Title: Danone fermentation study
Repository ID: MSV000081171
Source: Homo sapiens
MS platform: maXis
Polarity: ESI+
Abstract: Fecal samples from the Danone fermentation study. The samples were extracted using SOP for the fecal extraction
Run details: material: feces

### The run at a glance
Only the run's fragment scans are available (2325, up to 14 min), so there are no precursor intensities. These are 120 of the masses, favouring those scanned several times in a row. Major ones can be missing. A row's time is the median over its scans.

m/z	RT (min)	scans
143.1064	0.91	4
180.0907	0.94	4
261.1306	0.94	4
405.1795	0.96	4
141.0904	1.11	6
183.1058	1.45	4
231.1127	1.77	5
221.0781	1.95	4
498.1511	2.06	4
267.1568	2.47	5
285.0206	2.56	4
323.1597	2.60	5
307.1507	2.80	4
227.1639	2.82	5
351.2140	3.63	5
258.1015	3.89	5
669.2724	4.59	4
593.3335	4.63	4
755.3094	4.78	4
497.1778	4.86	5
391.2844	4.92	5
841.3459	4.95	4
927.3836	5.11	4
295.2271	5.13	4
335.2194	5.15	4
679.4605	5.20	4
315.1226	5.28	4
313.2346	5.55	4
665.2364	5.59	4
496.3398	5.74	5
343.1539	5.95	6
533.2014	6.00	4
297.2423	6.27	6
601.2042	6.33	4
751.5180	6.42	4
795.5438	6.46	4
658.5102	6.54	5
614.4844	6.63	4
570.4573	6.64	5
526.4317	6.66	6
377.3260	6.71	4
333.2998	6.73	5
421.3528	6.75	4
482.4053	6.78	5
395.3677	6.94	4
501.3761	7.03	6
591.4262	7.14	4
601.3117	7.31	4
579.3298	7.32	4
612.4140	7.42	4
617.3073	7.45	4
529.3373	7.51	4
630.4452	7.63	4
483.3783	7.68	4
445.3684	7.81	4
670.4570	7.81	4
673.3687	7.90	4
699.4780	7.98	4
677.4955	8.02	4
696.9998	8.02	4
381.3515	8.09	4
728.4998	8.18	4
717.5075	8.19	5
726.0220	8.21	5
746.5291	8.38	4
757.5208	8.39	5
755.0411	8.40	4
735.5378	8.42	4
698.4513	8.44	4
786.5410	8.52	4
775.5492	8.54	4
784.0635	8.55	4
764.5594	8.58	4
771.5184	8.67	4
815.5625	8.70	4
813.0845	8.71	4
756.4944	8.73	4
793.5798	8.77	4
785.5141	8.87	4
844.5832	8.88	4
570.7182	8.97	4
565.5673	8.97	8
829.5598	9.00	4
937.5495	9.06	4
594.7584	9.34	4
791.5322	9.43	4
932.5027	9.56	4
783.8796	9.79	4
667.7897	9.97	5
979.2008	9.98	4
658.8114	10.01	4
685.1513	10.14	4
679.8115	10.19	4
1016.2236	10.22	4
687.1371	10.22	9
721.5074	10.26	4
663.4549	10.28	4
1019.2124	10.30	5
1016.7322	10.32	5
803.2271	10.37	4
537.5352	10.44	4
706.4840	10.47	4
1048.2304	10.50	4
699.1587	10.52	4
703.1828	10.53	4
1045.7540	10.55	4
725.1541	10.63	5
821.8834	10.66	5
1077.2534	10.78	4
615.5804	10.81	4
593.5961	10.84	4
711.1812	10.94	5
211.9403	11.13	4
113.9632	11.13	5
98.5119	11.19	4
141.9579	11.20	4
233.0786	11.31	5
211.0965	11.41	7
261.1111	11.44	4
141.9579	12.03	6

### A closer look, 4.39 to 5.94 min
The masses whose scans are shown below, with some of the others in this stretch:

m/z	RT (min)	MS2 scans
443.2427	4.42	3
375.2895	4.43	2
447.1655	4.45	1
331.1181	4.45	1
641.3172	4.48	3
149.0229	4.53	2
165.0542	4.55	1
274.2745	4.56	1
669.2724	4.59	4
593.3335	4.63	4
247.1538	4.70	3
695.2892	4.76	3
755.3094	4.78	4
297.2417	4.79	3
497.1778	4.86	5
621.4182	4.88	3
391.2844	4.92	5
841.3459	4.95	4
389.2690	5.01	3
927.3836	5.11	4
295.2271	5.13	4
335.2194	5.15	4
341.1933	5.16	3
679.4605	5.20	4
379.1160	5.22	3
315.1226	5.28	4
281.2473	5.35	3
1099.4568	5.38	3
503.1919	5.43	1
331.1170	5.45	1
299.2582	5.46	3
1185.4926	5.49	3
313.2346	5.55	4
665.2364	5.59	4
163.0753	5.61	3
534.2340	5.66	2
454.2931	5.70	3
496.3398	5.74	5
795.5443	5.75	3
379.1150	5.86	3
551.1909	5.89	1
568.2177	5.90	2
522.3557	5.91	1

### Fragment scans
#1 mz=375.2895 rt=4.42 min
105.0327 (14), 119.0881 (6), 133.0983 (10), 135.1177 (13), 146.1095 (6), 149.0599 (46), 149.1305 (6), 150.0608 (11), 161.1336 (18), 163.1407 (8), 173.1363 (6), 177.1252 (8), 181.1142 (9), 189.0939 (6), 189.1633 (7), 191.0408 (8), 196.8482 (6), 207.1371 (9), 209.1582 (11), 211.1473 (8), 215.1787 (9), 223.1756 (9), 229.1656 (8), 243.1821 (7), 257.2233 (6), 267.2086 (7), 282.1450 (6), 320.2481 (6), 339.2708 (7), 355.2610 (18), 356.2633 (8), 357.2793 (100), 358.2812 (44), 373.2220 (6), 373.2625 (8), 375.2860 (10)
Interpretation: Ion formula C24H39O3+; adduct and structure open. Likely class: Steroids and steroid derivatives.
Assigned peaks:
- 375.2860 precursor
- 357.2793 C24H37O2+
- 215.1787 C16H23+
- 207.1371 C13H19O2+
- 189.1633 C14H21+
- 149.0599 C9H9O2+
- 105.0327 C7H5O+

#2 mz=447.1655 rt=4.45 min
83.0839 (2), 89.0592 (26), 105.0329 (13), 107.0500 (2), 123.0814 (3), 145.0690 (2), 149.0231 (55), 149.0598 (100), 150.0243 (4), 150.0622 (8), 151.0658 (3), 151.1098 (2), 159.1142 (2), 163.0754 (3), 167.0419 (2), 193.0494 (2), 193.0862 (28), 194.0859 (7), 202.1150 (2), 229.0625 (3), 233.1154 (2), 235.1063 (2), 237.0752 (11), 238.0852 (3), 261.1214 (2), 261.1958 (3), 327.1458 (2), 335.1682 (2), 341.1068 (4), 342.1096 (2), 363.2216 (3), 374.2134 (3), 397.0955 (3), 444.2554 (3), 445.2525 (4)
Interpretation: C23H27O9+; most likely C23H26O9 as [M+H]+. No structure assigned. Likely class: Benzene and substituted derivatives.
Assigned peaks:
- 237.0752 C12H13O5+
- 193.0862 C11H13O3+
- 149.0598 C9H9O2+
- 149.0231 C8H5O3+
- 105.0329 C7H5O+
- 89.0592 C4H9O2+
Chance of each structure for C23H26O9 [M+H]+:
- O=C(OCCOCCOC(=O)c1ccccc1C(=O)OCCOCCO)c1ccccc1 (in silico) (0.22)
- other (0.78)

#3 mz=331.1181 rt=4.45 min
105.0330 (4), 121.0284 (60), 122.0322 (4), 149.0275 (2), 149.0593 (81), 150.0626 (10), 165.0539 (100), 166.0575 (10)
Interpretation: C18H19O6+; most likely C18H18O6 as [M+H]+. No structure assigned.
Assigned peaks:
- 165.0539 C9H9O3+
- 149.0593 C9H9O2+
- 121.0284 C7H5O2+
Chance of each structure for C18H18O6 [M+H]+:
- O=C(OCCOCCOC(=O)c1ccc(O)cc1)c1ccccc1 (in silico) (0.15)
- O=C(OCCOCCOC(=O)c1ccccc1O)c1ccccc1 (in silico) (0.03)
- other (0.82)

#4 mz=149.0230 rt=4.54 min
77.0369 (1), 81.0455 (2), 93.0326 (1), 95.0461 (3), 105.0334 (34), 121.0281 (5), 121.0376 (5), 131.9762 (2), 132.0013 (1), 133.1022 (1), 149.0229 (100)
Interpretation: Ion formula C8H5O3+; adduct and structure open. A better scan would help confirm this.
Assigned peaks:
- 149.0229 precursor
- 121.0281 C7H5O2+
- 105.0334 C7H5O+
- 93.0326 C6H5O+

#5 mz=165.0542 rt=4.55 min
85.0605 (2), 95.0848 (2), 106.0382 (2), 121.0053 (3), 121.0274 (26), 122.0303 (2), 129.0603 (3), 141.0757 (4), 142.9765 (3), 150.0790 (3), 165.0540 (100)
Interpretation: Ion formula C9H9O3+; adduct and structure open. A better scan would help confirm this.
Assigned peaks:
- 165.0540 precursor
- 121.0274 C7H5O2+

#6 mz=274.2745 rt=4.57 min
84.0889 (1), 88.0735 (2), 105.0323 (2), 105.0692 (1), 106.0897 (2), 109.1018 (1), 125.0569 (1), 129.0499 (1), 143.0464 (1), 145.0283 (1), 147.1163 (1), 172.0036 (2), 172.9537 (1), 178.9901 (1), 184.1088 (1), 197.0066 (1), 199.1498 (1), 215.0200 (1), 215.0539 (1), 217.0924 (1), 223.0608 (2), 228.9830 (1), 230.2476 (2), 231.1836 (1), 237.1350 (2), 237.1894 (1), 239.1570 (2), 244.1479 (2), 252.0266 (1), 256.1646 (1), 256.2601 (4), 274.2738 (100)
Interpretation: Ion formula probably C16H36NO2+.

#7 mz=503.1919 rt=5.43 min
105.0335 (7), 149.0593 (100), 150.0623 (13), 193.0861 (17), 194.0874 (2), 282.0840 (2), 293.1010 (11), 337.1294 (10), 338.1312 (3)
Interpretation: C26H31O10+; most likely C26H30O10 as [M+H]+. No structure assigned. Likely class: Benzene and substituted derivatives.
Assigned peaks:
- 337.1294 C17H21O7+
- 293.1010 C15H17O6+
- 193.0861 C11H13O3+
- 149.0593 C9H9O2+
- 105.0335 C7H5O+
Chance of each structure for C26H30O10 [M+H]+:
- O=C(CCC(=O)OCCOCCOC(=O)c1ccccc1)OCCOCCOC(=O)c1ccccc1 (in silico) (0.22)
- other (0.78)

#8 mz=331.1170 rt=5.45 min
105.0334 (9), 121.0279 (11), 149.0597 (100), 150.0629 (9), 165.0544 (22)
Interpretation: C18H19O6+; most likely C18H18O6 as [M+H]+. No structure assigned. Likely class: Benzene and substituted derivatives.
Assigned peaks:
- 165.0544 C9H9O3+
- 149.0597 C9H9O2+
- 121.0279 C7H5O2+
- 105.0334 C7H5O+
Chance of each structure for C18H18O6 [M+H]+:
- O=C(OCCOCCOC(=O)c1ccc(O)cc1)c1ccccc1 (in silico) (0.17)
- O=C(OCCOCCOC(=O)c1ccccc1O)c1ccccc1 (in silico) (0.06)
- other (0.77)

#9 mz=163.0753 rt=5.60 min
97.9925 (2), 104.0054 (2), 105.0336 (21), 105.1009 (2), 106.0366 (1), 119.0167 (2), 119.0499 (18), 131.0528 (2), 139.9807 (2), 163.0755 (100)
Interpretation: C10H11O2+; most likely C10H10O2 as [M+H]+. No structure assigned.
Assigned peaks:
- 163.0755 precursor
- 119.0499 C8H7O+
- 105.0336 C7H5O+

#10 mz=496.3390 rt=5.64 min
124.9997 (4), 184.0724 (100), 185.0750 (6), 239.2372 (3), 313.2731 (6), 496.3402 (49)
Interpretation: Ion formula C24H51NO7P+; adduct and structure open. Likely class: Glycerophospholipids.
Assigned peaks:
- 496.3402 precursor
- 313.2731 C19H37O3+
- 184.0724 C5H15NO4P+

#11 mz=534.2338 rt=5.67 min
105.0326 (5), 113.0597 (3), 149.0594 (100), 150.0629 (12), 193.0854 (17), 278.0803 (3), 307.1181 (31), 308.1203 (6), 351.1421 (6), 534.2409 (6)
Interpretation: C27H36NO10+; most likely C27H32O10 as [M+NH4]+. No structure assigned. Likely class: Benzene and substituted derivatives.
Assigned peaks:
- 351.1421 C18H23O7+
- 307.1181 C16H19O6+
- 193.0854 C11H13O3+
- 149.0594 C9H9O2+
- 105.0326 C7H5O+
Chance of each structure for C27H32O10 [M+NH4]+:
- O=C(CCCC(=O)OCCOCCOC(=O)c1ccccc1)OCCOCCOC(=O)c1ccccc1 (in silico) (0.20)
- other (0.80)

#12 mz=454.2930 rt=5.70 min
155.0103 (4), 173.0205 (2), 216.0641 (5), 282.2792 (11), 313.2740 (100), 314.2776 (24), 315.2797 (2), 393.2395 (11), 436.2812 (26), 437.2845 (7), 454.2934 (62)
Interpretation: Lipid: LPE 16:0 (C21H44NO7P, [M+H]+).
Assigned peaks:
- 454.2934 precursor
- 436.2812 C21H43NO6P+
- 393.2395 C19H38O6P+
- 313.2740 C19H37O3+
- 282.2792 C18H36NO+

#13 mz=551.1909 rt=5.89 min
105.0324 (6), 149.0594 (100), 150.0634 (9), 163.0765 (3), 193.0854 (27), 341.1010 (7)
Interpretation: C30H31O10+; most likely C30H30O10 as [M+H]+. No structure assigned. Likely class: Benzene and substituted derivatives.
Assigned peaks:
- 341.1010 C19H17O6+
- 193.0854 C11H13O3+
- 149.0594 C9H9O2+
- 105.0324 C7H5O+
Chance of each structure for C30H30O10 [M+H]+:
- O=C(OCCOCCOC(=O)c1ccccc1C(=O)OCCOCCOC(=O)c1ccccc1)c1ccccc1 (in silico) (0.22)
- other (0.78)

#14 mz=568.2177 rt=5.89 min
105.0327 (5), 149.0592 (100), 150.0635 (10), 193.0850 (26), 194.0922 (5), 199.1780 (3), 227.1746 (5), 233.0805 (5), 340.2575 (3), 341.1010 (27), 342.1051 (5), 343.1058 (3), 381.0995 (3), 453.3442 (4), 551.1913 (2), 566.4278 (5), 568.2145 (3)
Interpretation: Comes out with scan 13, and the two masses fit one molecule, C30H30O10, as [M+H]+ there and [M+NH4]+ here. So this ion is probably C30H34NO10+.
Assigned peaks:
- 568.2145 precursor
- 341.1010 C19H17O6+
- 233.0805 C13H13O4+
- 193.0850 C11H13O3+
- 149.0592 C9H9O2+
- 105.0327 C7H5O+
Chance of each structure for C30H30O10 [M+NH4]+:
- O=C(OCCOCCOC(=O)c1ccccc1C(=O)OCCOCCOC(=O)c1ccccc1)c1ccccc1 (in silico) (0.15)
- O=C(OCCOCCOC(=O)c1ccc(C(=O)OCCOCCOC(=O)c2ccccc2)cc1)c1ccccc1 (in silico) (0.06)
- other (0.79)

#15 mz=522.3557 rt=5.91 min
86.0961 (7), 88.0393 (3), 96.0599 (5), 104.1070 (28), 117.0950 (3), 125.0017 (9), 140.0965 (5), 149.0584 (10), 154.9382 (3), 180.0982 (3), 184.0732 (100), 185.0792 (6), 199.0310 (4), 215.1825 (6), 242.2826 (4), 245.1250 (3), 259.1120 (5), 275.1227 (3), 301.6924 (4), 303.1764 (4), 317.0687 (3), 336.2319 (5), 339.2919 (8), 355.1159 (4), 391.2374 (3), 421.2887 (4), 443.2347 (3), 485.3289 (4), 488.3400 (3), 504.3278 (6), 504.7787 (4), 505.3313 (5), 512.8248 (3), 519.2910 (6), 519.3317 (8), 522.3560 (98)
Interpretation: [M+H]+ of LPC 18:1, C26H52NO7P (rule-based lipid annotation).
Assigned peaks:
- 522.3560 precursor
- 184.0732 C5H15NO4P+
- 104.1070 C5H14NO+
- 86.0961 C5H12N+

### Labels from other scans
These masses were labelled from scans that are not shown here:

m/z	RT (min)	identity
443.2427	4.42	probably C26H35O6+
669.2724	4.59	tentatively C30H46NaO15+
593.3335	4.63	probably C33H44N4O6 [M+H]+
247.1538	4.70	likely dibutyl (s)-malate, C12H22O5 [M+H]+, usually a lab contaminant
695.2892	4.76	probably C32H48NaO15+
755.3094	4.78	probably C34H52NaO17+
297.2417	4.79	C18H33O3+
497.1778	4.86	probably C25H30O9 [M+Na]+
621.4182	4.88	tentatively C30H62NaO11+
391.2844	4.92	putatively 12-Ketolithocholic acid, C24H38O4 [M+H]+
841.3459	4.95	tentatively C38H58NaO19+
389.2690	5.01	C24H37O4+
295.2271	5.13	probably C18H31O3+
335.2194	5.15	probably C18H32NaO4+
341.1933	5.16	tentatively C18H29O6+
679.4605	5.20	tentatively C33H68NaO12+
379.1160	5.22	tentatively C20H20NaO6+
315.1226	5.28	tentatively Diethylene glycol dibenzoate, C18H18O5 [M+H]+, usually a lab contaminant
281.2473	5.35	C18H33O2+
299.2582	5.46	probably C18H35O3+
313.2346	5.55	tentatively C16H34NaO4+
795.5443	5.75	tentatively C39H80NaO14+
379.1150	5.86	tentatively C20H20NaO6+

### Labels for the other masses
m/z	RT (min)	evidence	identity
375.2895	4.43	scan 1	C24H39O3+
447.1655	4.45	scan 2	probably C23H26O9 [M+H]+
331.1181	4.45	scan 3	probably C18H18O6 [M+H]+
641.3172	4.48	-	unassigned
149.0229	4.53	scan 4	probably C8H5O3+
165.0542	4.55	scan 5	probably C9H9O3+
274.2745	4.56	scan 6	tentatively C16H36NO2+
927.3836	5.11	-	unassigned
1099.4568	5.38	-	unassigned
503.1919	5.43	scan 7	probably C26H30O10 [M+H]+
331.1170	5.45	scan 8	probably C18H18O6 [M+H]+
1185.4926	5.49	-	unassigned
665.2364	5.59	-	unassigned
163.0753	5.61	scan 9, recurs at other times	probably C10H10O2 [M+H]+ (perhaps background, or a peak's tail)
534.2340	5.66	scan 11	probably C27H32O10 [M+NH4]+
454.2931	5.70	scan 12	LPE 16:0, C21H44NO7P [M+H]+
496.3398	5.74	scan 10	C24H51NO7P+
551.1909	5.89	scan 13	probably C30H30O10 [M+H]+
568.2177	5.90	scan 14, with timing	probably [M+NH4]+ of the molecule that gives 551.1909 (C30H30O10)
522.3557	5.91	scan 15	LPC 18:1, C26H52NO7P [M+H]+

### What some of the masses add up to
- At 5.89 min, 2 masses probably come from one molecule, C30H30O10: 551.1909 [M+H]+ and 568.2177 [M+NH4]+.